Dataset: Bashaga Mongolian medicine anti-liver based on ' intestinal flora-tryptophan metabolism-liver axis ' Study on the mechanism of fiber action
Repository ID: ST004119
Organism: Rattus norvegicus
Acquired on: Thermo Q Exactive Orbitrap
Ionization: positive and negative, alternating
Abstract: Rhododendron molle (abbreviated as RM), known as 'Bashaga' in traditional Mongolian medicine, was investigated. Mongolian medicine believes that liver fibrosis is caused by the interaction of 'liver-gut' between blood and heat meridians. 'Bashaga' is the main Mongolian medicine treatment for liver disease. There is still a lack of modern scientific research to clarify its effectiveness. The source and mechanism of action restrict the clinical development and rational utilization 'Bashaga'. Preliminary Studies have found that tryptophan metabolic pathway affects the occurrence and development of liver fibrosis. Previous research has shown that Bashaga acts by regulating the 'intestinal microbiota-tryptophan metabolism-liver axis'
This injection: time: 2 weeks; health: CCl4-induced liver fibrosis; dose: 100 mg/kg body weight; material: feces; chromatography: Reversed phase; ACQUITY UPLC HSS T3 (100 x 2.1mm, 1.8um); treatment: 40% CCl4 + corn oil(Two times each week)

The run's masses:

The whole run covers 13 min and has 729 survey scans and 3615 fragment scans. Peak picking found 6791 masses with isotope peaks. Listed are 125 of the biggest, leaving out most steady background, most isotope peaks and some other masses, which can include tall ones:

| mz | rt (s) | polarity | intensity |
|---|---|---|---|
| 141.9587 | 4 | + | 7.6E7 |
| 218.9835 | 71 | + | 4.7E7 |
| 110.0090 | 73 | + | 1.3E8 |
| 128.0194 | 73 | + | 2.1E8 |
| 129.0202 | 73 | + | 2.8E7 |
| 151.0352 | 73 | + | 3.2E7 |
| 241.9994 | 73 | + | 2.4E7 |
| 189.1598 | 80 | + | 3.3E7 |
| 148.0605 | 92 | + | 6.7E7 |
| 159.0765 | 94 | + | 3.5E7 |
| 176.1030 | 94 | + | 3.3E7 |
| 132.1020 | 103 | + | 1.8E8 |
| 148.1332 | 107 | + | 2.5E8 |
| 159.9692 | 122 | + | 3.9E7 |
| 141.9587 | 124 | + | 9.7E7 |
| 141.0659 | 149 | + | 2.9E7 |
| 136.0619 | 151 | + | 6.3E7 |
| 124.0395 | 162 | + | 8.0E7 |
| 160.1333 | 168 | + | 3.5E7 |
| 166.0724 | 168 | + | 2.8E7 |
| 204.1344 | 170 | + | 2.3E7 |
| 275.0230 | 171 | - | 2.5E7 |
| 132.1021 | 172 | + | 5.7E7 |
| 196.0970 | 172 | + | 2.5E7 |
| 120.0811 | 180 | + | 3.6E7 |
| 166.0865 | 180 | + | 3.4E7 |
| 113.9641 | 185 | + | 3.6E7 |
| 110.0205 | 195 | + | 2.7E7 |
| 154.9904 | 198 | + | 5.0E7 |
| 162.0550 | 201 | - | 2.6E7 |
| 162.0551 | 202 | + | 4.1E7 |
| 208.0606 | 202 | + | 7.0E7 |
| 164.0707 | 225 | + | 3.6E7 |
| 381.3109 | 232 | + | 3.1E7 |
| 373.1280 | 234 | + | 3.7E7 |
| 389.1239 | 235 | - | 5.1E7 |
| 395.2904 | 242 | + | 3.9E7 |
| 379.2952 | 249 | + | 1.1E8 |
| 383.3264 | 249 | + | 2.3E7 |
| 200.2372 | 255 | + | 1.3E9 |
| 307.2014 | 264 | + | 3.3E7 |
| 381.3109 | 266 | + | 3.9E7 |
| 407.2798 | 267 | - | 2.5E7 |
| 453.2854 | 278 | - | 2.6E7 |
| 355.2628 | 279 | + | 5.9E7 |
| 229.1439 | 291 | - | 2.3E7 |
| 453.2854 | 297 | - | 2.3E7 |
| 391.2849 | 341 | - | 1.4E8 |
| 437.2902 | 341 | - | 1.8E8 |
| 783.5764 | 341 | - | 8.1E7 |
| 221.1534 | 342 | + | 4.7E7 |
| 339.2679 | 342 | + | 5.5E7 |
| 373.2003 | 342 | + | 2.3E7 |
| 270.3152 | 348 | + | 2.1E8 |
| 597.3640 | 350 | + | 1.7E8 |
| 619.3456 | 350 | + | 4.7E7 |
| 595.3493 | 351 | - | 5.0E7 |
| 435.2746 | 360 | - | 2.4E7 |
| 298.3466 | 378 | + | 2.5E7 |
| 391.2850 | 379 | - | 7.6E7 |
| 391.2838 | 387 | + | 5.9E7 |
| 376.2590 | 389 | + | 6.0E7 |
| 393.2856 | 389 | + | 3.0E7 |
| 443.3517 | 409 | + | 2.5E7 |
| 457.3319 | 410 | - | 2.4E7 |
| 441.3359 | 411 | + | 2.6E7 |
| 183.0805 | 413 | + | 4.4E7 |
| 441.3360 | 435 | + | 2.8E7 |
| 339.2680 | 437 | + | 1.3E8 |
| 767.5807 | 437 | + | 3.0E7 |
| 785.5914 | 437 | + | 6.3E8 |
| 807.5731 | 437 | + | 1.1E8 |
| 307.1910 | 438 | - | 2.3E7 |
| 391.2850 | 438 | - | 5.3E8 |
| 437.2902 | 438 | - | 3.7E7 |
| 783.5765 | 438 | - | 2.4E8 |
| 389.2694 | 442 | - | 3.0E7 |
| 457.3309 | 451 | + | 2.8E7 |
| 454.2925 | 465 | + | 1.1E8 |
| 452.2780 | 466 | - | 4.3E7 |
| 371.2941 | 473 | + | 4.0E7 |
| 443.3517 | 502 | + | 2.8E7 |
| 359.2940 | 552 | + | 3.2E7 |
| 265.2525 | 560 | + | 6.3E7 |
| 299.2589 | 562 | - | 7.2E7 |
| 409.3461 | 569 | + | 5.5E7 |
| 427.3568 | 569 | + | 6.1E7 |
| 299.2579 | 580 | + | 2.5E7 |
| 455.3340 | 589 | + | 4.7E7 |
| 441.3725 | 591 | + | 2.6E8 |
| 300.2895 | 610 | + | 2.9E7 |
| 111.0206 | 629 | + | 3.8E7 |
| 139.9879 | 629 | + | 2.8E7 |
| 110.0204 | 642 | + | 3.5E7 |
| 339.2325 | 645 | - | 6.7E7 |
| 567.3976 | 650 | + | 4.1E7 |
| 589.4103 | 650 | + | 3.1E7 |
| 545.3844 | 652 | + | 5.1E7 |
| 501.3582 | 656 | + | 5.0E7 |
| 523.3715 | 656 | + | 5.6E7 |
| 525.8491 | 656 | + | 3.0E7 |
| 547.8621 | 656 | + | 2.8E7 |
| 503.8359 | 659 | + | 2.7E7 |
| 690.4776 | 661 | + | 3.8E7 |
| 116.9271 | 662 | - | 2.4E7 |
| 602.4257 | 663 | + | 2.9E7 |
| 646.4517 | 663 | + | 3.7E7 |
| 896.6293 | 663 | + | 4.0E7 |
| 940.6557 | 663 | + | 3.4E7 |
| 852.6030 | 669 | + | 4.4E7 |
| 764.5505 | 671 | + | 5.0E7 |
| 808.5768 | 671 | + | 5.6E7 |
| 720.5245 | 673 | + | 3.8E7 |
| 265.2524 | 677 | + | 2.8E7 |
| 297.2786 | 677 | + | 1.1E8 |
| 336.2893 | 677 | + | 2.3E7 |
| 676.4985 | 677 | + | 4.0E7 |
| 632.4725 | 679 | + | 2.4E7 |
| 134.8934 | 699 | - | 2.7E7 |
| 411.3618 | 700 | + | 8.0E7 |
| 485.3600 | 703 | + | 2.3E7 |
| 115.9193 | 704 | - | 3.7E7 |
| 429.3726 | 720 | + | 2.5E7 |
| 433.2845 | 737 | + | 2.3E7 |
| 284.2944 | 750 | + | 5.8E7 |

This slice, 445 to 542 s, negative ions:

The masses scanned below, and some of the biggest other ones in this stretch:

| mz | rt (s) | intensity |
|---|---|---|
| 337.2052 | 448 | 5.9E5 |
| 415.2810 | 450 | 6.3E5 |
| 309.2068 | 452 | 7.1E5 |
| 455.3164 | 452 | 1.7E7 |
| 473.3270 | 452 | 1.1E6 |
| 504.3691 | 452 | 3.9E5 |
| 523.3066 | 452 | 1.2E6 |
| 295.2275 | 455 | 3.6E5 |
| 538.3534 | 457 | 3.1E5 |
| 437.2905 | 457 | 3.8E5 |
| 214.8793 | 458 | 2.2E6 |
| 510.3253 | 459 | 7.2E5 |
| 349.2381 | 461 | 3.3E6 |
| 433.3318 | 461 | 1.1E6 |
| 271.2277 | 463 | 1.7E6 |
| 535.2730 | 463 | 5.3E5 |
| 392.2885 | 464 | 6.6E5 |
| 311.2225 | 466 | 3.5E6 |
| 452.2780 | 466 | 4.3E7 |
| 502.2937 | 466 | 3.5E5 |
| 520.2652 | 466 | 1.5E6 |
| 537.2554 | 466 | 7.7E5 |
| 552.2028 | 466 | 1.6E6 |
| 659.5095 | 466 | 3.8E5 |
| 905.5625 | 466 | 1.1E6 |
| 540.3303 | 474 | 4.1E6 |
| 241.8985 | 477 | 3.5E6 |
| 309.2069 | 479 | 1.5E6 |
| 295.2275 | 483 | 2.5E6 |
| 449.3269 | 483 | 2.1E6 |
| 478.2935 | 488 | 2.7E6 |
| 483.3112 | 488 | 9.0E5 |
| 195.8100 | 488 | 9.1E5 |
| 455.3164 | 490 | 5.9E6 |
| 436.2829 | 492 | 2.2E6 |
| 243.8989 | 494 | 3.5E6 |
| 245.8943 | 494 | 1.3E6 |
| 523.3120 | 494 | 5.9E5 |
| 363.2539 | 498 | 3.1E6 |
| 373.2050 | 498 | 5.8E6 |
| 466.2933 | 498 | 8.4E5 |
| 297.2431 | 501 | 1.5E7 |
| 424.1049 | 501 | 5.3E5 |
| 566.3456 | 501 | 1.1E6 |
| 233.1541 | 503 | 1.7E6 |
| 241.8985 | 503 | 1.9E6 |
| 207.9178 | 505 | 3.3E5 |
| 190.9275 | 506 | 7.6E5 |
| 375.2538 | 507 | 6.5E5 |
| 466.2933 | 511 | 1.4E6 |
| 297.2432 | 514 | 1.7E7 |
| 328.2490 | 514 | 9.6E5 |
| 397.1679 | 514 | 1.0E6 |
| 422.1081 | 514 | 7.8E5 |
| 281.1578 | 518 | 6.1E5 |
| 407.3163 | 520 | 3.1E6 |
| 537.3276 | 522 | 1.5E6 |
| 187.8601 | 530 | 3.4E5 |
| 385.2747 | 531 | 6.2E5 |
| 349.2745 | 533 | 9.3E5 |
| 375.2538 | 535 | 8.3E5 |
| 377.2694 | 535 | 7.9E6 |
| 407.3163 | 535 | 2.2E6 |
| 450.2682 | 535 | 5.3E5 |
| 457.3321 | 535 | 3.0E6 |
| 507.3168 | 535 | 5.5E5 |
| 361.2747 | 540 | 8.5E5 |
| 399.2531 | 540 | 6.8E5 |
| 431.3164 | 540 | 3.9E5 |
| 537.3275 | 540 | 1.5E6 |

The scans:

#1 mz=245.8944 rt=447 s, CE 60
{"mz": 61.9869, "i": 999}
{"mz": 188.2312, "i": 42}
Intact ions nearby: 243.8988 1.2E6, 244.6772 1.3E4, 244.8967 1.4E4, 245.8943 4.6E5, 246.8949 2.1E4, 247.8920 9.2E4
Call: Reads as inorganic or metal-containing ion. (p = 0.65)

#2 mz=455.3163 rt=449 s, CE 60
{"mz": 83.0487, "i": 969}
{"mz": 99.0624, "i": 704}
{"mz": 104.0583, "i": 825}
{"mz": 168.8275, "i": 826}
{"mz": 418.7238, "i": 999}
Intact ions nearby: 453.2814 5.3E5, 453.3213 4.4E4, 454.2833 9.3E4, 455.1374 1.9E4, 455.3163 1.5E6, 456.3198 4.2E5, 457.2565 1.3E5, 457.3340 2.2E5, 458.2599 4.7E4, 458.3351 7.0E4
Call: Best ion formula, uncertain: C29H43O4-. This ion alone may not settle the call. Much of the strong signal is not assigned to this ion.

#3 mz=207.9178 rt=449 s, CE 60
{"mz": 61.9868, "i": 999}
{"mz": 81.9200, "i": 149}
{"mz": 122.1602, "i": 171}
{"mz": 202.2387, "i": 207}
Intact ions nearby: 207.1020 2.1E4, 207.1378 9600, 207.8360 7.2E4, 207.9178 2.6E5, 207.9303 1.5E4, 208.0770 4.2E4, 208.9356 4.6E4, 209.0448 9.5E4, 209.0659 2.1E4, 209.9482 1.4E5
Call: Reads as inorganic or metal-containing ion. (p = 0.65)

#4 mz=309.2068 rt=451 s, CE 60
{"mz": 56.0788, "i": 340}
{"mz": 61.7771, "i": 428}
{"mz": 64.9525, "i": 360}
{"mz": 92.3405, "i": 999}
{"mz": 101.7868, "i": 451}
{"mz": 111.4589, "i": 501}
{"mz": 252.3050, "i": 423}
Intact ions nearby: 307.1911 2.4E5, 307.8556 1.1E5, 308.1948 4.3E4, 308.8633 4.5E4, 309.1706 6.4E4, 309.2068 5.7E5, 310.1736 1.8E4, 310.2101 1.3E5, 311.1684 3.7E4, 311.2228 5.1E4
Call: Best ion formula, uncertain: C18H29O4-. This scan alone may not settle the call. Much of the strong signal is not assigned to this ion.

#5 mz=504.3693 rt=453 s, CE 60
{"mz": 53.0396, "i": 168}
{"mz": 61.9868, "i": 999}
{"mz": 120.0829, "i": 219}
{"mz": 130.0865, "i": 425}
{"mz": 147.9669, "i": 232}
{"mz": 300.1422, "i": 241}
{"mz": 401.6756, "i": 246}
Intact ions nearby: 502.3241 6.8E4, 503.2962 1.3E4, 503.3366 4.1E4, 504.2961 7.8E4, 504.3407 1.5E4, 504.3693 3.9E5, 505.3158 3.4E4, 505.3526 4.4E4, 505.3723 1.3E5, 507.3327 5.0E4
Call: Best ion formula, uncertain: C30H50NO5-. This scan alone may not settle the call. Much of the strong signal is not assigned to this ion.

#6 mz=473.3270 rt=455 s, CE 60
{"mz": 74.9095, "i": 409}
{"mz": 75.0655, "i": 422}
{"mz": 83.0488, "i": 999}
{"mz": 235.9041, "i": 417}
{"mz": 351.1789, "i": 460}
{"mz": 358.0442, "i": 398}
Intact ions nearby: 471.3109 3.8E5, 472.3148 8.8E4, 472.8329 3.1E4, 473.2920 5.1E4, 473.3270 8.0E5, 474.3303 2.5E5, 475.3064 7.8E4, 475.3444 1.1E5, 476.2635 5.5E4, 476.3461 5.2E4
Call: Best ion formula, uncertain: C29H45O5-. This scan alone may not settle the call. Much of the strong signal is not assigned to this ion.

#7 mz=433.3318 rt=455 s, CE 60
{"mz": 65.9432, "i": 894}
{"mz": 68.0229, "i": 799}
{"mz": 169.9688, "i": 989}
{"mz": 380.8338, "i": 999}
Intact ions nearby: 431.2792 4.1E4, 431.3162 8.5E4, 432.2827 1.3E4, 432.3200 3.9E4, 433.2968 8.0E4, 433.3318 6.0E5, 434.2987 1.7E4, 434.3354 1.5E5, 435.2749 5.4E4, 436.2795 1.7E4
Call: Best ion formula, uncertain: C27H45O4-. This scan alone may not settle the call. Much of the strong signal is not assigned to this ion.

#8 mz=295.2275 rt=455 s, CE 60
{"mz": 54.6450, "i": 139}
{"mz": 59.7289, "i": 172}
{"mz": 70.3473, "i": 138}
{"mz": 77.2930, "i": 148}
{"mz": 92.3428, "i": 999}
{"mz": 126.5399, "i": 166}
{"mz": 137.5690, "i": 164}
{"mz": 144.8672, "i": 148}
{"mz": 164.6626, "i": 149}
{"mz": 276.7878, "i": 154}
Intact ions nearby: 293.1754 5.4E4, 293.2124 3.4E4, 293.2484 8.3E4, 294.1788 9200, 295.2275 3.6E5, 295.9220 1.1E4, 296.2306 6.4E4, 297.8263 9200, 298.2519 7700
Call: Best ion formula, uncertain: C18H31O3-. This scan alone may not settle the call. Much of the strong signal is not assigned to this ion.

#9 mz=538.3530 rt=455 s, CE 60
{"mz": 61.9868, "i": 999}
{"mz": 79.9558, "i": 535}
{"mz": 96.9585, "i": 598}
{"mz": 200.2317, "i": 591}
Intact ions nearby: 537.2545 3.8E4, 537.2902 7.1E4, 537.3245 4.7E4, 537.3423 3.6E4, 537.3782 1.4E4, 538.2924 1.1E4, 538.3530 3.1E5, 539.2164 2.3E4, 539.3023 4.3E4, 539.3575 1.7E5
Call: Best ion formula, uncertain: C33H48NO5-. This scan alone may not settle the call. Much of the strong signal is not assigned to this ion.

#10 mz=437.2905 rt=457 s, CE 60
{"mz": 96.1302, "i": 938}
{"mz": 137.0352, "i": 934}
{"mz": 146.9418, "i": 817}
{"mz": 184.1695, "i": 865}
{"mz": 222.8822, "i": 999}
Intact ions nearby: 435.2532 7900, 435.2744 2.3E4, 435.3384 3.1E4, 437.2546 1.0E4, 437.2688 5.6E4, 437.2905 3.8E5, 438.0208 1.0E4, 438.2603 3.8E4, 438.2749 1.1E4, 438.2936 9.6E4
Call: Best ion formula, uncertain: C25H41O6-. Much of the strong signal is not assigned to this ion.

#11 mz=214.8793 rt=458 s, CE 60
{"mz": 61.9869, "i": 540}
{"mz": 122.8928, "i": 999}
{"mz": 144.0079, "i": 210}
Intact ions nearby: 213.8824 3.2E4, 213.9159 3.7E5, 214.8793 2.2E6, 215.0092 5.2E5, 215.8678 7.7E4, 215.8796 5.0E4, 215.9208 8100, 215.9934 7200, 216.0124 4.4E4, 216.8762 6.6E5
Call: Reads as inorganic or metal-containing ion. This scan alone may not settle the call. (p = 0.75)

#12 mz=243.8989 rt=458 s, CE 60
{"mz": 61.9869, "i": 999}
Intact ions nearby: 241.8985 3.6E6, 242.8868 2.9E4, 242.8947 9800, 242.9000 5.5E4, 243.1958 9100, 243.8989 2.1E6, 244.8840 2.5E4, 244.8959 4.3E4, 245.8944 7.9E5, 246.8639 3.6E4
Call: Reads as inorganic or metal-containing ion. This scan alone may not settle the call. (p = 0.78)

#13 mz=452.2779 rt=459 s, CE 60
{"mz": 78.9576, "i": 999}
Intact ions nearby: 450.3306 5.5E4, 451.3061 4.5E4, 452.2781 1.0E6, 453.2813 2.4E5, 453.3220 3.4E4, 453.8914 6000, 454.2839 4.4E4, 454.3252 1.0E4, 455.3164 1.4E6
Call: Composition C21H43NO7P-; not identified further.

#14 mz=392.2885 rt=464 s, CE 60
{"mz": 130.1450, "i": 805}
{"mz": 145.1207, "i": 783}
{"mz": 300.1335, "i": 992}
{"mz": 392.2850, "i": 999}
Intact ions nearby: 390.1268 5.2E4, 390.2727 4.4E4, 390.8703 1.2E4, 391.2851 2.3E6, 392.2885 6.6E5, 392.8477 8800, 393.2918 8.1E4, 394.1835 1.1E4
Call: Best ion formula, uncertain: C24H39O4-. The selected precursor is its M+1 isotope peak.

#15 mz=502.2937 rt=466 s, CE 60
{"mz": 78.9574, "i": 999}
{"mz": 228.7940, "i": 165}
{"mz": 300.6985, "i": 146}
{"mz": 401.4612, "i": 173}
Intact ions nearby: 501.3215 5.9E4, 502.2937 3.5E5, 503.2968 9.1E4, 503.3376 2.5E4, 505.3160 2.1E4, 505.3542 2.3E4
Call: Best ion formula, uncertain: C25H45NO7P-. Much of the strong signal is not assigned to this ion.

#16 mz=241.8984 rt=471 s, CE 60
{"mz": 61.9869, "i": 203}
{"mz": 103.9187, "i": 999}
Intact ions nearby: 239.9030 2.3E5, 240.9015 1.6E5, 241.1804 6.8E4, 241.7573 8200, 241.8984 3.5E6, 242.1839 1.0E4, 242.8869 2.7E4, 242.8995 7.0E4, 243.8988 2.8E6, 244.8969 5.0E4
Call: Reads as inorganic or metal-containing ion. (p = 0.65)

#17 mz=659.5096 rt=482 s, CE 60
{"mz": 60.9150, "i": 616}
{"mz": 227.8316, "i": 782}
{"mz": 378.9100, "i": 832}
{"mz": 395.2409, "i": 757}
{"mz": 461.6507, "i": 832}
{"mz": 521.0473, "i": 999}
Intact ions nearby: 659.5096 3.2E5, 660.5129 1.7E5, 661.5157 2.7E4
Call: Reads as inorganic or metal-containing ion. (p = 0.65)

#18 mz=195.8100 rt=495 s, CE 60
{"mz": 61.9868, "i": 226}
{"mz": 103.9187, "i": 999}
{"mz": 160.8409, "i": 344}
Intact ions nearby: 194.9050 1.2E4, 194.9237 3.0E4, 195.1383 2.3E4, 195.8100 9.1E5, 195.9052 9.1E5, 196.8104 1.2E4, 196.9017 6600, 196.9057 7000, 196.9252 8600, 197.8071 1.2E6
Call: Reads as inorganic or metal-containing ion. This scan alone may not settle the call. (p = 0.78) The spectrum may be mixed.

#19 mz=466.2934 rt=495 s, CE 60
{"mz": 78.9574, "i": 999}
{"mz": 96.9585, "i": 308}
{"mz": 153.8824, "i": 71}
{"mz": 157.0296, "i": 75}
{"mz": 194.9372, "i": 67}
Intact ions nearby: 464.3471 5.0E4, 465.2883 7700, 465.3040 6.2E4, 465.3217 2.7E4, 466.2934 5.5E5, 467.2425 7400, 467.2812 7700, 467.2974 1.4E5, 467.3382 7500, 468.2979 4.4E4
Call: Best ion formula, uncertain: C22H45NO7P-. Much of the strong signal is not assigned to this ion.

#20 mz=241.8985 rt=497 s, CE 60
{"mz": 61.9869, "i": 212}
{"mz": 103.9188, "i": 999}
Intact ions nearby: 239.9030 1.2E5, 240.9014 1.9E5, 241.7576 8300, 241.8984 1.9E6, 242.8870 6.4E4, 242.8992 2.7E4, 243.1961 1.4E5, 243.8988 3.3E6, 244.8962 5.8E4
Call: Reads as inorganic or metal-containing ion. This scan alone may not settle the call. (p = 0.78)

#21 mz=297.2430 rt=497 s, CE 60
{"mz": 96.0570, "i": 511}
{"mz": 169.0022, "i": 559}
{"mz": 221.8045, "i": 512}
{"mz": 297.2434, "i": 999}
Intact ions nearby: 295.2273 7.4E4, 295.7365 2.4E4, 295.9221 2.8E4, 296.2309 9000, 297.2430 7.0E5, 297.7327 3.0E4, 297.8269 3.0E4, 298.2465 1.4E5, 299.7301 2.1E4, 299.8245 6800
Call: Best ion formula, uncertain: C18H33O3-. This scan alone may not settle the call.

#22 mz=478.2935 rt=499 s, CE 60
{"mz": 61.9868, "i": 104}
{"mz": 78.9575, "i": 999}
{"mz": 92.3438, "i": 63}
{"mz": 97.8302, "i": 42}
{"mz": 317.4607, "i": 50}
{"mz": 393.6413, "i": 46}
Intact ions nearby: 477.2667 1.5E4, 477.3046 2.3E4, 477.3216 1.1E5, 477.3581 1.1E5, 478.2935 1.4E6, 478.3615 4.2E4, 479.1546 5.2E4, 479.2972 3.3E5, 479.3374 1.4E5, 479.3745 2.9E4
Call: Best ion formula, uncertain: C23H45NO7P-. Much of the strong signal is not assigned to this ion.

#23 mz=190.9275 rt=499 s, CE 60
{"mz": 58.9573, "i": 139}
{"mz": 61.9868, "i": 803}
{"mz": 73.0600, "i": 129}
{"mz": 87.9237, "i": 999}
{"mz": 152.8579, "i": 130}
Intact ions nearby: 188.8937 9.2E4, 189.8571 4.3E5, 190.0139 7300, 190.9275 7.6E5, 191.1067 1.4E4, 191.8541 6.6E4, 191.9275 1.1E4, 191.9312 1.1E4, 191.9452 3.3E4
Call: Reads as inorganic or metal-containing ion. (p = 0.80)

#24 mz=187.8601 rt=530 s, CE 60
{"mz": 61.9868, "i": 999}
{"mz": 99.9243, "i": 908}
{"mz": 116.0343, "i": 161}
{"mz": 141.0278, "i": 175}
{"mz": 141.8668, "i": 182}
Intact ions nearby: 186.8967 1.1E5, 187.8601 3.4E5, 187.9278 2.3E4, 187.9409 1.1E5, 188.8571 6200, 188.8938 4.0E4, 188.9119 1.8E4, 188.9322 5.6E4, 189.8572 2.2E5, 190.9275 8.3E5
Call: Reads as inorganic or metal-containing ion. (p = 0.65)

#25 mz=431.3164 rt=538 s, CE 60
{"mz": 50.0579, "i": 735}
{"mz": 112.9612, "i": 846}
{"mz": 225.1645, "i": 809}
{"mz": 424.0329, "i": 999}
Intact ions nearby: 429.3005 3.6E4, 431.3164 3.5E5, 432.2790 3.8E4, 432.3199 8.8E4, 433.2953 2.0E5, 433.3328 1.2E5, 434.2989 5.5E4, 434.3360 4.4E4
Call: Best ion formula, uncertain: C27H43O4-. Much of the strong signal is not assigned to this ion.

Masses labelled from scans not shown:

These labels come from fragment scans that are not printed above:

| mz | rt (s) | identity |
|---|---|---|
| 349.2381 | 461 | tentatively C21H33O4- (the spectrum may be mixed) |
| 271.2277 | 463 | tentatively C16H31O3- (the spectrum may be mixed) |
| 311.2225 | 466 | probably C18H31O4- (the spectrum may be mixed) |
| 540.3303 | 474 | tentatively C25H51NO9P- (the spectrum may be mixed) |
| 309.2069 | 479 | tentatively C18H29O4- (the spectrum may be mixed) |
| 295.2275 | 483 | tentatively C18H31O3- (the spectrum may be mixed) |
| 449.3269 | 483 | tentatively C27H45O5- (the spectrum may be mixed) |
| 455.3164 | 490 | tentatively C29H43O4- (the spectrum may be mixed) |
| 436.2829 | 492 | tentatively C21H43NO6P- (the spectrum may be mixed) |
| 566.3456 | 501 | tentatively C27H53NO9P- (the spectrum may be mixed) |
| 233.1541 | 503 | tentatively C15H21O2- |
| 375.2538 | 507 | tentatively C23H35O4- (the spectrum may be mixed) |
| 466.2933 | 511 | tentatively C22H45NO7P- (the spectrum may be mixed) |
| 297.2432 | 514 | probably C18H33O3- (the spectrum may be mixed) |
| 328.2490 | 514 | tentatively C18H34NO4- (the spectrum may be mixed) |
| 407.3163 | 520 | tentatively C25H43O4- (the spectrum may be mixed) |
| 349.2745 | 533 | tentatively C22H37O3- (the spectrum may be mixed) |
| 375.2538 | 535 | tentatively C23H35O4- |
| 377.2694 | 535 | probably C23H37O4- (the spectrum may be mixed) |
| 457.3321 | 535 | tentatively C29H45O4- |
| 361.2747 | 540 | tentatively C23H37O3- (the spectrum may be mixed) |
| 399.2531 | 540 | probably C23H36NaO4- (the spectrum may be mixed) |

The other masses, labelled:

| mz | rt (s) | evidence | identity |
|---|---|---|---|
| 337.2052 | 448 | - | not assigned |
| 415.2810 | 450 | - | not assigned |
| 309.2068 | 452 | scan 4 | tentatively C18H29O4- (the spectrum may be mixed) |
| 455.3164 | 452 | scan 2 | tentatively C29H43O4- (the spectrum may be mixed) |
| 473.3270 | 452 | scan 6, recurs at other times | tentatively C29H45O5- (the spectrum may be mixed) (perhaps background, or a peak's tail) |
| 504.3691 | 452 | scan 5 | tentatively C30H50NO5- (the spectrum may be mixed) |
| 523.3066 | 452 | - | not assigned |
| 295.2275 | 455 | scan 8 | tentatively C18H31O3- (the spectrum may be mixed) |
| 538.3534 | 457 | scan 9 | tentatively C33H48NO5- (the spectrum may be mixed) |
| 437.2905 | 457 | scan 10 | tentatively C25H41O6- (the spectrum may be mixed) |
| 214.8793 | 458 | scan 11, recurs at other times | probably an inorganic or metal-containing ion (perhaps background, or a peak's tail) |
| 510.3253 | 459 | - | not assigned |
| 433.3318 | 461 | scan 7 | tentatively C27H45O4- (the spectrum may be mixed) |
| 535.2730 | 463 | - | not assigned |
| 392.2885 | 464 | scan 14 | perhaps an isotope peak of C24H39O4- |
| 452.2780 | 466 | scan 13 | probably C21H43NO7P-, which with 520.2652 and 905.5625 fits [M-H]- of C21H44NO7P |
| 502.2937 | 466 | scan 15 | tentatively C25H45NO7P- (the spectrum may be mixed) |
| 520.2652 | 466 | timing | probably [M-H+HCOONa]- of the molecule that gives 452.2780 (C21H44NO7P) |
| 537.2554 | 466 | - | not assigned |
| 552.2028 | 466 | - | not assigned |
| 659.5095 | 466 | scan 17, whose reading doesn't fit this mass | not assigned |
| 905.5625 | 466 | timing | probably [2M-H]- of the molecule that gives 452.2780 (C21H44NO7P) |
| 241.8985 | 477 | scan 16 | probably an inorganic or metal-containing ion |
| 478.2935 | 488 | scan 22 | tentatively C23H45NO7P- (the spectrum may be mixed) |
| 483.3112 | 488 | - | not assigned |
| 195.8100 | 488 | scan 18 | probably an inorganic or metal-containing ion |
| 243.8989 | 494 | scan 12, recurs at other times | probably an inorganic or metal-containing ion (perhaps background, or a peak's tail) |
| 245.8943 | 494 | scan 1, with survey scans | probably an isotope peak of 243.8989 |
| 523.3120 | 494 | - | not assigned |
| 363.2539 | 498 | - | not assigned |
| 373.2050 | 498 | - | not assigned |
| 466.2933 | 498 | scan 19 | tentatively C22H45NO7P- (the spectrum may be mixed) |
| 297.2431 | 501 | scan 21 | tentatively C18H33O3- |
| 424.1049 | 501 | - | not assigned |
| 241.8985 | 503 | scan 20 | probably an inorganic or metal-containing ion |
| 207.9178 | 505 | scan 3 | probably an inorganic or metal-containing ion |
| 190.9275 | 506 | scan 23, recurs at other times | probably an inorganic or metal-containing ion (perhaps background, or a peak's tail) |
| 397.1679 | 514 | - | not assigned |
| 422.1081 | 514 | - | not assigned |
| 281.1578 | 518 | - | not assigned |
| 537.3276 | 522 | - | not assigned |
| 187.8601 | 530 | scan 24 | probably an inorganic or metal-containing ion |
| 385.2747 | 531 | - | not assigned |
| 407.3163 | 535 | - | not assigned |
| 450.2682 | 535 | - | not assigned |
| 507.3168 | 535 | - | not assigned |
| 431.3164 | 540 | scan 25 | tentatively C27H43O4- (the spectrum may be mixed) |
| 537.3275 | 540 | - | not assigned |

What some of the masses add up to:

- At 466 s, 3 masses probably come from one molecule, C21H44NO7P: 452.2780 [M-H]-, 520.2652 [M-H+HCOONa]- and 905.5625 [2M-H]-.